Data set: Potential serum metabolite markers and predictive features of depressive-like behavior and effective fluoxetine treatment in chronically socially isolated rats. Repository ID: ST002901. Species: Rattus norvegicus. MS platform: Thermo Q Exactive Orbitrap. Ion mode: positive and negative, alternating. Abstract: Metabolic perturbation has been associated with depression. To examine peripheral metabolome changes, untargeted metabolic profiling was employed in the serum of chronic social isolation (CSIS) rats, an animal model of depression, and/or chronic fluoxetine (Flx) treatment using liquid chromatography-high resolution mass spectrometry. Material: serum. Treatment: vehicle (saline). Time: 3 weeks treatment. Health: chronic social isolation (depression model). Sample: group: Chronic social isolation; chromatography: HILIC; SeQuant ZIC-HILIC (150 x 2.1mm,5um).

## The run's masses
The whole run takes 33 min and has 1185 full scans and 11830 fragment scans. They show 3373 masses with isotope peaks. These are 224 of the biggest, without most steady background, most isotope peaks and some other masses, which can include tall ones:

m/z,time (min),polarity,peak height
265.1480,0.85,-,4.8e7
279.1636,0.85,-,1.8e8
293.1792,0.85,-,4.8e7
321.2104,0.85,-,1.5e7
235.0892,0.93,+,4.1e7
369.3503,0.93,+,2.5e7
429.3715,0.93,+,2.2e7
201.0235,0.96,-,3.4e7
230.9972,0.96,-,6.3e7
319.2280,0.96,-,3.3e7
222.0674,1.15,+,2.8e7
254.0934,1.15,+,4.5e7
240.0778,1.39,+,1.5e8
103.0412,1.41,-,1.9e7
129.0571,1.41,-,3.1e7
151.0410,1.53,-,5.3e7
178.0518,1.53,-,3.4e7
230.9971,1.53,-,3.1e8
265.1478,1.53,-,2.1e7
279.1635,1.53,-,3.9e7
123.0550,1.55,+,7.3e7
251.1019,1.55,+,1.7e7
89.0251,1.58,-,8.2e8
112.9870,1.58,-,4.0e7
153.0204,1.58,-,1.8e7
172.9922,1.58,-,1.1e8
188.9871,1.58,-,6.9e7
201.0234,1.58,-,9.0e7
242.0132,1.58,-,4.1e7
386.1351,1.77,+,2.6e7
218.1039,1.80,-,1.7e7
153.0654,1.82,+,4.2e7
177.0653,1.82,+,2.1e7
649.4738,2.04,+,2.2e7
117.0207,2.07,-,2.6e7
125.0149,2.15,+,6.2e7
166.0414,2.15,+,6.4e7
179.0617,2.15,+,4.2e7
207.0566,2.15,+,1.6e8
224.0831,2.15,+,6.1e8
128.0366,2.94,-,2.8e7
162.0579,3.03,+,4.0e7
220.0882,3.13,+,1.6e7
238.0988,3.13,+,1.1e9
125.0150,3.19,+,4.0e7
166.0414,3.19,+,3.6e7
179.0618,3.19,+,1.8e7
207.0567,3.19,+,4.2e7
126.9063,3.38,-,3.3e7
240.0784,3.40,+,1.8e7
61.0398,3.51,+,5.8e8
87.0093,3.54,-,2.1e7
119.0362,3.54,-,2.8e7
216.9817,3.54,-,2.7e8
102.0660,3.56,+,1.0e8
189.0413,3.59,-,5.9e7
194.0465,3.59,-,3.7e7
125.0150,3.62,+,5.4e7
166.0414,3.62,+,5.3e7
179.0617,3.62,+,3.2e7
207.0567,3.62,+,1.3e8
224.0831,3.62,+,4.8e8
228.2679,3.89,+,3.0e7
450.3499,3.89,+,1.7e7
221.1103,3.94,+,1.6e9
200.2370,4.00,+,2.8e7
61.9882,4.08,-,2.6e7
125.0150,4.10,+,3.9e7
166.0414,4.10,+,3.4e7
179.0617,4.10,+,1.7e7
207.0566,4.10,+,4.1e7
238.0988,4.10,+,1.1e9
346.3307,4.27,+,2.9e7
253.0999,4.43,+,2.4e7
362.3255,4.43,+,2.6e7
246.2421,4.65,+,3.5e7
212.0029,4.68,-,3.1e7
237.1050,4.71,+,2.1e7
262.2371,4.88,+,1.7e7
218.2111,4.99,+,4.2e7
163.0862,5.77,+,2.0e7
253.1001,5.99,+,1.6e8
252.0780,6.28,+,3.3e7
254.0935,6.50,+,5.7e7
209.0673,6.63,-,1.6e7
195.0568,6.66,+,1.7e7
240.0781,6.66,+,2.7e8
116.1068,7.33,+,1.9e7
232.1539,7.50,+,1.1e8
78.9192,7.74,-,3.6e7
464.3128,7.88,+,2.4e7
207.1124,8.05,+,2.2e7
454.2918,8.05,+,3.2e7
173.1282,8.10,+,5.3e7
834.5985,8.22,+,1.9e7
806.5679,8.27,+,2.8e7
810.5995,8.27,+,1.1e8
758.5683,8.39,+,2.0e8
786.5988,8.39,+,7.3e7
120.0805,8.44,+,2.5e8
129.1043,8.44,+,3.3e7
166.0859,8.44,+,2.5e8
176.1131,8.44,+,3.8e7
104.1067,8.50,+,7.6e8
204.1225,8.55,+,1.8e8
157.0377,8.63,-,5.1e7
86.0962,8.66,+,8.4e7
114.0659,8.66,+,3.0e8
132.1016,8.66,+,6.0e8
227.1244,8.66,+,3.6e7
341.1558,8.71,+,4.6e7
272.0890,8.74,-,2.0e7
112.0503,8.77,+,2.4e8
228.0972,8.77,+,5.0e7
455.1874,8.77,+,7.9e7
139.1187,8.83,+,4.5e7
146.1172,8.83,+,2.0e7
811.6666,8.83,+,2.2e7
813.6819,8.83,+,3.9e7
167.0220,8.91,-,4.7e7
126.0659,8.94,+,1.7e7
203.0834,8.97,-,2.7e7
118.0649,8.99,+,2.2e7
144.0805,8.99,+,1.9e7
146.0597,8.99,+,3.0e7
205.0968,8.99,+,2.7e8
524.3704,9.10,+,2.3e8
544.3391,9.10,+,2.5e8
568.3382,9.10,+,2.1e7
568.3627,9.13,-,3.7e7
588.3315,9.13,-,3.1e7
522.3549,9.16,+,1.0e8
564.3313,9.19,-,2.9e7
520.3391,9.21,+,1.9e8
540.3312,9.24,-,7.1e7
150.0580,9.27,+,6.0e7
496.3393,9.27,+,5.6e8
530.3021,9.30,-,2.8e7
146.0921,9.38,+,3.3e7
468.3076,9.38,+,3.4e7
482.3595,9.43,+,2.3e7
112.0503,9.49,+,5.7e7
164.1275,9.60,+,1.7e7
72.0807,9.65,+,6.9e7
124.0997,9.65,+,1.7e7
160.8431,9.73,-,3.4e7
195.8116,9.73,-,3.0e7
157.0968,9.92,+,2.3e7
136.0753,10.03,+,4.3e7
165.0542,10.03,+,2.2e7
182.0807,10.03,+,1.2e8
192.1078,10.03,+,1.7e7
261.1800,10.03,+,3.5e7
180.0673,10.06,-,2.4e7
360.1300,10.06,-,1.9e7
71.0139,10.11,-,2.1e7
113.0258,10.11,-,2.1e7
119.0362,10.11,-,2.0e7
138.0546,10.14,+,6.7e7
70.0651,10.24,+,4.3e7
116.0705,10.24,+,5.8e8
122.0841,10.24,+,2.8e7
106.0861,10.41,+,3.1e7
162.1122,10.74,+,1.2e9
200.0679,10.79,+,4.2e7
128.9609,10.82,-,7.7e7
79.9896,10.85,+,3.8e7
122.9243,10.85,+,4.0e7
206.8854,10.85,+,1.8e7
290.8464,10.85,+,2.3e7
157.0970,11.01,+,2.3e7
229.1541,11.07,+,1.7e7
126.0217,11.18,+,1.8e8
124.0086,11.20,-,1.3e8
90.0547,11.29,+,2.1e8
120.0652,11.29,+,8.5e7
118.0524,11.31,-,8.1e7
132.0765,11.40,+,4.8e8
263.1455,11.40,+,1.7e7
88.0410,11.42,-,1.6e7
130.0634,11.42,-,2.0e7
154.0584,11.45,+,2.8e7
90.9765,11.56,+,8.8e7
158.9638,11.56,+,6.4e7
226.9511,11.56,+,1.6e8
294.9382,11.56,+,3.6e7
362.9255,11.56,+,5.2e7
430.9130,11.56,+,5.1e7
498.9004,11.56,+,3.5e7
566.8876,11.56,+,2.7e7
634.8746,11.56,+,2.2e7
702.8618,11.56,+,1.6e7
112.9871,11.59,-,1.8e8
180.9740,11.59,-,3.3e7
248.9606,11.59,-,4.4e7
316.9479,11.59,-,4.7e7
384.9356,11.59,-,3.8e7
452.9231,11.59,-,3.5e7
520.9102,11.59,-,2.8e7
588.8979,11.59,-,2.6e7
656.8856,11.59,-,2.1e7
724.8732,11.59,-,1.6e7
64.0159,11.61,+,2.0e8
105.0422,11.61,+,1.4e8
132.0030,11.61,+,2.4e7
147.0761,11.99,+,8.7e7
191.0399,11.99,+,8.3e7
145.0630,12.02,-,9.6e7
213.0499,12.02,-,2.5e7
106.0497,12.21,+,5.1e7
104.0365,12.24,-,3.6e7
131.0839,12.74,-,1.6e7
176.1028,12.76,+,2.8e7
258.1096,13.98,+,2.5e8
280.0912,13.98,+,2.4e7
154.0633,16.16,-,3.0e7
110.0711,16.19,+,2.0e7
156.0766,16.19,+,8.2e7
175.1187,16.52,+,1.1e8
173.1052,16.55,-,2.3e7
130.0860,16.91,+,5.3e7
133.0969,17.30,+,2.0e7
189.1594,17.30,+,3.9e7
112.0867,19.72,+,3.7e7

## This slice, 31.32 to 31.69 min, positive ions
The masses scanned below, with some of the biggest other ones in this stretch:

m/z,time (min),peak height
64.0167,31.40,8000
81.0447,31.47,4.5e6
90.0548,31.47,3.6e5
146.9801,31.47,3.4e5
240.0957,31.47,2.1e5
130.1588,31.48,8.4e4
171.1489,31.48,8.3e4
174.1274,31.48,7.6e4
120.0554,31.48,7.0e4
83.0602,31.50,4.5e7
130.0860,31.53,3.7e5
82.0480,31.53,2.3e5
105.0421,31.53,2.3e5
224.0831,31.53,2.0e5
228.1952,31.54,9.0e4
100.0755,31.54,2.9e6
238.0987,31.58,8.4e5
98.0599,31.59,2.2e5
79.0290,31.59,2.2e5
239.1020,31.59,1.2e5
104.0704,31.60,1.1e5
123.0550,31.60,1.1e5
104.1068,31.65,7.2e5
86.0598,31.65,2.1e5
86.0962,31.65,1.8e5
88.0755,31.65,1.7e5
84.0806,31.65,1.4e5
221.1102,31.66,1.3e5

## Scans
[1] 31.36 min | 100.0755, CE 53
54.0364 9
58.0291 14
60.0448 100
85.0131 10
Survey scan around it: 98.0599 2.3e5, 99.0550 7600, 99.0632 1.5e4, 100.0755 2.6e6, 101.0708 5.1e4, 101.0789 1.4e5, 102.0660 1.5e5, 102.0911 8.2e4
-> Composition C5H10NO+; not identified further. (p = 0.99).
Possible structures for C5H9NO [M+H]+ (probability): alpha-Valerolactam, CCCC1NC1=O (0.12); butan-2-one cyanohydrin, CCC(C)(O)C#N (0.07); N-but-3-ynyl-N-methylhydroxylamine, C#CCCN(C)O (0.04); not listed (0.77)
Peaks: 60.0448: C2H6NO+ (loss of C3H4); 58.0291: C2H4NO+ (loss of C3H6)

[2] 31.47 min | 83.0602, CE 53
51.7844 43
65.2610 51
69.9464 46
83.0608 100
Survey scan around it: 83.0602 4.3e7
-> Composition C4H7N2+; not identified further. A better scan would help confirm this. Some main peaks are unassigned, so the spectrum may be mixed.

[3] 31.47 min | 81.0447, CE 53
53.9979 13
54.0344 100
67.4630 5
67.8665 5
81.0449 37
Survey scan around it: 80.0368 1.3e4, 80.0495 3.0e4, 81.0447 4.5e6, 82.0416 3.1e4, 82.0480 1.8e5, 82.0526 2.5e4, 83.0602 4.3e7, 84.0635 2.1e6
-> Ion C4H5N2+, likely [M+H]+ of C4H4N2; structure open. (p = 0.88).
Possible structures for C4H4N2 [M+H]+ (probability): Pyrimidine, c1cncnc1 (0.29); Pyridazine, c1ccnnc1 (0.07); Pyrazine, c1cnccn1 (0.07); not listed (0.57)
Peaks: 81.0449: C4H5N2+ (precursor); 54.0344: C3H4N+ (loss of HCN)

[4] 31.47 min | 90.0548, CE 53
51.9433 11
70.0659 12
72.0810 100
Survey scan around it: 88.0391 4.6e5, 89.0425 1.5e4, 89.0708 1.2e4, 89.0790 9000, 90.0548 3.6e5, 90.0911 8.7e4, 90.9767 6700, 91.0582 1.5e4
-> Composition C3H8NO2+; not identified further. Some main peaks are unassigned, so the spectrum may be mixed.

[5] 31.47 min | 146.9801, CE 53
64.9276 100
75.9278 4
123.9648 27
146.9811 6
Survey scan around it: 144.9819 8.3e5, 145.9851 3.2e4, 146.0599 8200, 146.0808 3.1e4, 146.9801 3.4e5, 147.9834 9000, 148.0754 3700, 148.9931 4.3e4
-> Reads as inorganic or metal-containing ion. (p = 0.65)

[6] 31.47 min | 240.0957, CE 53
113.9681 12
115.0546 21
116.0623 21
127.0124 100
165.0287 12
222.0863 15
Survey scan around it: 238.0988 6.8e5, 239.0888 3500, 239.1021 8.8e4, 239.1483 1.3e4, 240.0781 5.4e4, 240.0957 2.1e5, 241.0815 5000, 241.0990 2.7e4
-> Composition C13H17ClNO+; not identified further. The selected precursor is its M+2 isotope peak.

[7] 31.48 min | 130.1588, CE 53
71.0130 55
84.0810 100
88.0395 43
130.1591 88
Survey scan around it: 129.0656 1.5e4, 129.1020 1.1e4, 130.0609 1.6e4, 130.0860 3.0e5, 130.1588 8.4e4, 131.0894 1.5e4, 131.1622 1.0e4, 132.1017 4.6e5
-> Best ion formula, uncertain: C8H20N+. Some main peaks are unassigned, so the spectrum may be mixed. The spectrum may be mixed.

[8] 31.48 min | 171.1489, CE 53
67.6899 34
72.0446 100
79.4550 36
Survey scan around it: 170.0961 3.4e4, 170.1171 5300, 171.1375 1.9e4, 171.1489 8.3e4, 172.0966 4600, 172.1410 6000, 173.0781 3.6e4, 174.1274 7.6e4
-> Composition C9H19N2O+; not identified further. A better scan would help confirm this. (p = 0.96).
Possible structures for C9H18N2O [M+H]+ (probability): 3-Cyclohexyl-1,1-dimethylurea, CN(C)C(=O)NC1CCCCC1 (0.23); not listed (0.77)
Peaks: 72.0446: C3H6NO+ (loss of C6H13N)

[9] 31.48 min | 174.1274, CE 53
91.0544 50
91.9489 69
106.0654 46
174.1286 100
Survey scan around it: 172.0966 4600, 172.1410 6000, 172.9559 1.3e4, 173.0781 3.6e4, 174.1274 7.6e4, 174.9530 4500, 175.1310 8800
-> Ion C12H16N+, likely [M+H]+ of C12H15N; structure open. (p = 0.77).
Possible structures for C12H15N [M+H]+ (probability): C#CCNC(C)Cc1ccccc1 (0.27); 4-methyl-1,2,3,6-tetrahydro-1-benzazocine, CC1=CCc2ccccc2NCC1 (0.03); not listed (0.70)
Peaks: 174.1286: C12H16N+ (precursor); 106.0654: C7H8N+ (loss of C5H8); 91.0544: C7H7+ (loss of C5H9N)

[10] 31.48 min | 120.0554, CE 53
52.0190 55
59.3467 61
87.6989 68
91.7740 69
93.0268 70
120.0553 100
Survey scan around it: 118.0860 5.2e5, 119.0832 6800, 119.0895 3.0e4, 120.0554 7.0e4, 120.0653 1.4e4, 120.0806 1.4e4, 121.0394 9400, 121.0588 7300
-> Composition C6H6N3+; not identified further. Another ion of the same compound would help confirm this. Some main peaks are unassigned, so the spectrum may be mixed.

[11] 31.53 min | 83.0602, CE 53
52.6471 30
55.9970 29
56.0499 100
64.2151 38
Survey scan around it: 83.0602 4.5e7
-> Ion C4H7N2+, likely [M+H]+ of C4H6N2; structure open. A better scan would help confirm this. (p = 0.82).
Possible structures for C4H6N2 [M+H]+ (probability): Fomepizole, Cc1cn[nH]c1 (0.19); 1-Methylimidazole, Cn1ccnc1 (0.05); not listed (0.76)
Peaks: 56.0499: C3H6N+ (loss of HCN)

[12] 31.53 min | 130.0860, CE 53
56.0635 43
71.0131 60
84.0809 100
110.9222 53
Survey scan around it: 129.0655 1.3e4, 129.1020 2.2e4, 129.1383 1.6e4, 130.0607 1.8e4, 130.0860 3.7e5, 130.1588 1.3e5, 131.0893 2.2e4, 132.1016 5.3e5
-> Ion C6H12NO2+, likely [M+H]+ of C6H11NO2; structure open. (p = 0.77).
Possible structures for C6H11NO2 [M+H]+ (probability): cycloleucine, NC1(C(=O)O)CCCC1 (0.17); not listed (0.83)
Peaks: 84.0809: C5H10N+ (loss of CH2O2); 71.0131: C3H3O2+ (loss of C3H9N)

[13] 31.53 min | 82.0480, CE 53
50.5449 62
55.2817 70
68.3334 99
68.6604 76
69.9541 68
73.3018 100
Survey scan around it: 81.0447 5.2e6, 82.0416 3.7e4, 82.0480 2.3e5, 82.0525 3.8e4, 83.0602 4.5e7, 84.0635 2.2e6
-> Composition C4H5N2+; not identified further. The selected precursor is its M+1 isotope peak.

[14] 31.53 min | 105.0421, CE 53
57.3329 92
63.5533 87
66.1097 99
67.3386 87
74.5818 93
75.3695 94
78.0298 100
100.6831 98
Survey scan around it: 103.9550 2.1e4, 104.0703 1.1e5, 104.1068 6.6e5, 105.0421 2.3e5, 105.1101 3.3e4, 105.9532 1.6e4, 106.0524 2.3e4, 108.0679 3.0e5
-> Composition C4H6N2Na+; not identified further. Another ion of the same compound would help confirm this. Some main peaks are unassigned, so the spectrum may be mixed.

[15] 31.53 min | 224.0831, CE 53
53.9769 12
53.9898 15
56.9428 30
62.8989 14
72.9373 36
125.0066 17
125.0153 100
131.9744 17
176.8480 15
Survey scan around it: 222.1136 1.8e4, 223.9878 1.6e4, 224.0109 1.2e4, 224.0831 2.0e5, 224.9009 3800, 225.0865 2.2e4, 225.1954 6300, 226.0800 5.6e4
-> Composition C12H15ClNO+; not identified further. Some main peaks are unassigned, so the spectrum may be mixed.

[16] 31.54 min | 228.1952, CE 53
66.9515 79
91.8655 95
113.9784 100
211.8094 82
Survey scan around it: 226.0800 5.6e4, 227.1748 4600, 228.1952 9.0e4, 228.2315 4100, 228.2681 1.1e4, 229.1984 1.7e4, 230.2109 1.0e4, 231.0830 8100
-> Composition C13H26NO2+; not identified further. Some main peaks are unassigned, so the spectrum may be mixed.

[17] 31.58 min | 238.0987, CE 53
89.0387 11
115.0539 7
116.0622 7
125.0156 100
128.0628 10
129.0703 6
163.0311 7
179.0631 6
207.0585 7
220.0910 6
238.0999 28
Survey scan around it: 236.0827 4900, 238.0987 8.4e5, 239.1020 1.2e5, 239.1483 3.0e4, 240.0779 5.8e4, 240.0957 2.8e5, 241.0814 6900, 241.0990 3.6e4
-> Formula C13H16ClNO, ion [M+H]+. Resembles Ketamine (c1(Cl)ccccc1C1(NC)CCCCC1=O) but not peak for peak; possibly an isomer. (Benzenoids / Benzene and substituted derivatives).
Peaks: 238.0999: C13H17ClNO+ (precursor); 163.0311: C10H8Cl+ (loss of C3H9NO); 129.0703: C10H9+; 125.0156: C7H6Cl+; 115.0539: C9H7+; 89.0387: C7H5+

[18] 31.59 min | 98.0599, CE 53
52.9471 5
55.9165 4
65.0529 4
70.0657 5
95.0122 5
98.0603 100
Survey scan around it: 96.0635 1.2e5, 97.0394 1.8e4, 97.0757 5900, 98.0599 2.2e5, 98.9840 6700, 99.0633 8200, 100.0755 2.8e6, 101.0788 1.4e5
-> Composition C5H8NO+; not identified further.

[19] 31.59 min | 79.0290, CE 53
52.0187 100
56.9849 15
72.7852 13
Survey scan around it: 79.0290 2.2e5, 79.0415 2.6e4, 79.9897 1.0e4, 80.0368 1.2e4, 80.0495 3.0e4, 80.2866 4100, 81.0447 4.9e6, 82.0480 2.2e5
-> Composition C4H3N2+; not identified further. A better scan would help confirm this. (p = 0.93).
Possible structures for C4H2N2 [M+H]+ (probability): fumaronitrile, N#CC=CC#N (0.11); not listed (0.89)
Peaks: 52.0187: C3H2N+ (loss of HCN)

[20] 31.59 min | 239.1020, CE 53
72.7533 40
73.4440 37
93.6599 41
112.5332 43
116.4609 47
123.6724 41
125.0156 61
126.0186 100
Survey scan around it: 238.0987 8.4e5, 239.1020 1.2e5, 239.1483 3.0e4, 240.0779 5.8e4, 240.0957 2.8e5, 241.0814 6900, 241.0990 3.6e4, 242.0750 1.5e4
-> Best ion formula, uncertain: C11H15N2O4+. A better scan would help confirm this. Some main peaks are unassigned, so the spectrum may be mixed.

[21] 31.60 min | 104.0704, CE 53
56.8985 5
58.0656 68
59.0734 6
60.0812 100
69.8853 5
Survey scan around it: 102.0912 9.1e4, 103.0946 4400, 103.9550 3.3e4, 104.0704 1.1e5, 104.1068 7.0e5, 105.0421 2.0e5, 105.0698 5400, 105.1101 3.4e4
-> Ion C4H10NO2+, likely [M+H]+ of C4H9NO2; structure open. (p = 0.74) The spectrum may be mixed.
Peaks: 60.0812: C3H10N+ (loss of CO2); 58.0656: C3H8N+ (loss of CH2O2)

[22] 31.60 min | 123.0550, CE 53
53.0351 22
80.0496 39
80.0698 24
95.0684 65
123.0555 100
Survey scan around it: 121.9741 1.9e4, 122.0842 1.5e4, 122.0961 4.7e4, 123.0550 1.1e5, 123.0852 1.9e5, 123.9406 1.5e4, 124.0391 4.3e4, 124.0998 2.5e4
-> Ion C6H7N2O+, likely [M+H]+ of C6H6N2O; structure open. The spectrum may be mixed.

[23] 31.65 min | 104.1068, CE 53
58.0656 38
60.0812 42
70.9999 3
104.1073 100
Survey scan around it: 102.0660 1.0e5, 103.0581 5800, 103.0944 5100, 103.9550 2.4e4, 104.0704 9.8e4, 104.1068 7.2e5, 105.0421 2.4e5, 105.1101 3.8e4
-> Composition C5H14NO+; not identified further. (p = 1.00). Likely class: Organonitrogen compounds.
Peaks: 104.1073: C5H14NO+ (precursor); 60.0812: C3H10N+ (loss of C2H4O); 58.0656: C3H8N+ (loss of C2H6O)

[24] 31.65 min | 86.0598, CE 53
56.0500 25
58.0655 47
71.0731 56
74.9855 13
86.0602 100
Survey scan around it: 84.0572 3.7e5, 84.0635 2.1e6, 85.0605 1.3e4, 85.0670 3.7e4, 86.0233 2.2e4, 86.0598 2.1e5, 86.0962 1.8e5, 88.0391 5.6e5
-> Ion C4H8NO+, likely [M+H]+ of C4H7NO; structure open. (p = 0.88).
Possible structures for C4H7NO [M+H]+ (probability): 2-Pyrrolidinone, OC1=NCCC1 (0.13); 1-(aziridin-1-yl)ethanone, CC(=O)N1CC1 (0.04); not listed (0.83)
Peaks: 86.0602: C4H8NO+ (precursor); 58.0655: C3H8N+ (loss of CO); 56.0500: C3H6N+ (loss of CH2O)

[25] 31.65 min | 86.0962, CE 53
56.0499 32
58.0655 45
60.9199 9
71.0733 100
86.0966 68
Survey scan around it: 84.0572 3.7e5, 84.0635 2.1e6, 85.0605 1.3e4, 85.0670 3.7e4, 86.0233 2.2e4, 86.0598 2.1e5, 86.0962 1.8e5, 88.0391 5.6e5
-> Composition C5H12N+; not identified further. (p = 1.00). Likely class: Organonitrogen compounds.
Peaks: 86.0966: C5H12N+ (precursor); 58.0655: C3H8N+ (loss of C2H4); 56.0499: C3H6N+ (loss of C2H6)

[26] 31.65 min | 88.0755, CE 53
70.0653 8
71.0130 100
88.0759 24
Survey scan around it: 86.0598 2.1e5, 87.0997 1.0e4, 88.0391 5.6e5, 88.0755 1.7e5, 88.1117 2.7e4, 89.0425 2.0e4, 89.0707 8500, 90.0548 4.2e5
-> Composition C4H10NO+; not identified further. A better scan would help confirm this. Some main peaks are unassigned, so the spectrum may be mixed. The spectrum may be mixed.

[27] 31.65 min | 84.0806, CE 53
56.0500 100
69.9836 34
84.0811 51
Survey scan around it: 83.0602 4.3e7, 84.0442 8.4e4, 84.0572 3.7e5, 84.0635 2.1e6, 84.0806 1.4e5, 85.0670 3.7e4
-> Composition C5H10N+; not identified further. A better scan would help confirm this. (p = 0.98) The spectrum may be mixed.
Possible structures for C5H11NO [M+H-H2O]+ (probability): Prolinol, OCC1CCCN1 (0.22); not listed (0.78)
Peaks: 84.0811: C5H10N+ (precursor); 56.0500: C3H6N+ (loss of C2H4)

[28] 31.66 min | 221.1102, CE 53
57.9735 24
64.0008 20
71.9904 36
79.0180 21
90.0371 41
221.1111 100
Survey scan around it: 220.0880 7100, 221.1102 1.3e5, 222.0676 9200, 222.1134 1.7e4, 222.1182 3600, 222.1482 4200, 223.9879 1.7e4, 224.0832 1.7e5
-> Tentatively Xylazine, Cc1cccc(C)c1NC1=NCCCS1 (C12H16N2S, [M+H]+). (p = 0.63). Likely class: Benzene and substituted derivatives.
Possible structures for C12H16N2S [M+H]+ (probability): Xylazine, Cc1cccc(C)c1NC1=NCCCS1 (0.63); Cc1ccc(NC2=NC(C)CS2)cc1C (0.13); N-(2,5-dimethylphenyl)-5,6-dihydro-4H-1,3-thiazin-2-amine, Cc1ccc(C)c(NC2=NCCCS2)c1 (0.05); not listed (0.19)
Peaks: 221.1111: C12H17N2S+ (precursor); 90.0371: C3H8NS+; 71.9904: C2H2NS+

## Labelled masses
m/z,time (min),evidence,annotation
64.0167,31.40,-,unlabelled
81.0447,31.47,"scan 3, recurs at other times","probably C4H4N2 [M+H]+ (perhaps background, or a peak's tail)"
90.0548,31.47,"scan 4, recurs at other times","probably C3H8NO2+ (the spectrum may be mixed) (perhaps background, or a peak's tail)"
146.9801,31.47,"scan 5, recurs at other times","probably an inorganic or metal-containing ion (perhaps background, or a peak's tail)"
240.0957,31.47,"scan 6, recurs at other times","perhaps an isotope peak of C13H17ClNO+ (perhaps background, or a peak's tail)"
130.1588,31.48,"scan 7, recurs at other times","tentatively C8H20N+ (the spectrum may be mixed) (perhaps background, or a peak's tail)"
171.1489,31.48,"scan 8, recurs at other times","probably C9H19N2O+ (perhaps background, or a peak's tail)"
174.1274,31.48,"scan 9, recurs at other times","probably C12H15N [M+H]+ (perhaps background, or a peak's tail)"
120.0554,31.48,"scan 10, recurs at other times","probably C6H6N3+ (the spectrum may be mixed) (perhaps background, or a peak's tail)"
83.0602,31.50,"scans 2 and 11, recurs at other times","probably C4H6N2 [M+H]+ (perhaps background, or a peak's tail)"
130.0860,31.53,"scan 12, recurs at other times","probably C6H11NO2 [M+H]+ (perhaps background, or a peak's tail)"
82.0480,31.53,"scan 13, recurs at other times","perhaps an isotope peak of C4H5N2+ (perhaps background, or a peak's tail)"
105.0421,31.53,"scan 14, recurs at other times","probably C4H6N2Na+ (the spectrum may be mixed) (perhaps background, or a peak's tail)"
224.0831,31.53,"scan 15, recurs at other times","probably C12H15ClNO+ (the spectrum may be mixed) (perhaps background, or a peak's tail)"
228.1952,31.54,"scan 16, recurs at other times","probably C13H26NO2+ (the spectrum may be mixed) (perhaps background, or a peak's tail)"
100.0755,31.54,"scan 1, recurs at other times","C5H10NO+ (perhaps background, or a peak's tail)"
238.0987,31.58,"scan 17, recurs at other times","tentatively Ketamine or an isomer, C13H16ClNO [M+H]+ (perhaps background, or a peak's tail)"
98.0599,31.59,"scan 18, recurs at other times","probably C5H8NO+ (perhaps background, or a peak's tail)"
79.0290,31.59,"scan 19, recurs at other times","probably C4H3N2+ (perhaps background, or a peak's tail)"
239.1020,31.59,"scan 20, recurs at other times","tentatively C11H15N2O4+ (the spectrum may be mixed) (perhaps background, or a peak's tail)"
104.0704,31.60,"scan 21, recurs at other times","probably C4H9NO2 [M+H]+ (the spectrum may be mixed) (perhaps background, or a peak's tail)"
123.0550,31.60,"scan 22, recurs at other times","probably C6H6N2O [M+H]+ (the spectrum may be mixed) (perhaps background, or a peak's tail)"
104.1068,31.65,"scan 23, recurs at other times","C5H14NO+ (perhaps background, or a peak's tail)"
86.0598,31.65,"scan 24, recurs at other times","probably C4H7NO [M+H]+ (perhaps background, or a peak's tail)"
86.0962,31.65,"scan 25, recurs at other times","C5H12N+ (perhaps background, or a peak's tail)"
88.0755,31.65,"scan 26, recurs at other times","probably C4H10NO+ (the spectrum may be mixed) (perhaps background, or a peak's tail)"
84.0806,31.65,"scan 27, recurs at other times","probably C5H10N+ (the spectrum may be mixed) (perhaps background, or a peak's tail)"
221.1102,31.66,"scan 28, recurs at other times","tentatively Xylazine, C12H16N2S [M+H]+ (perhaps background, or a peak's tail)"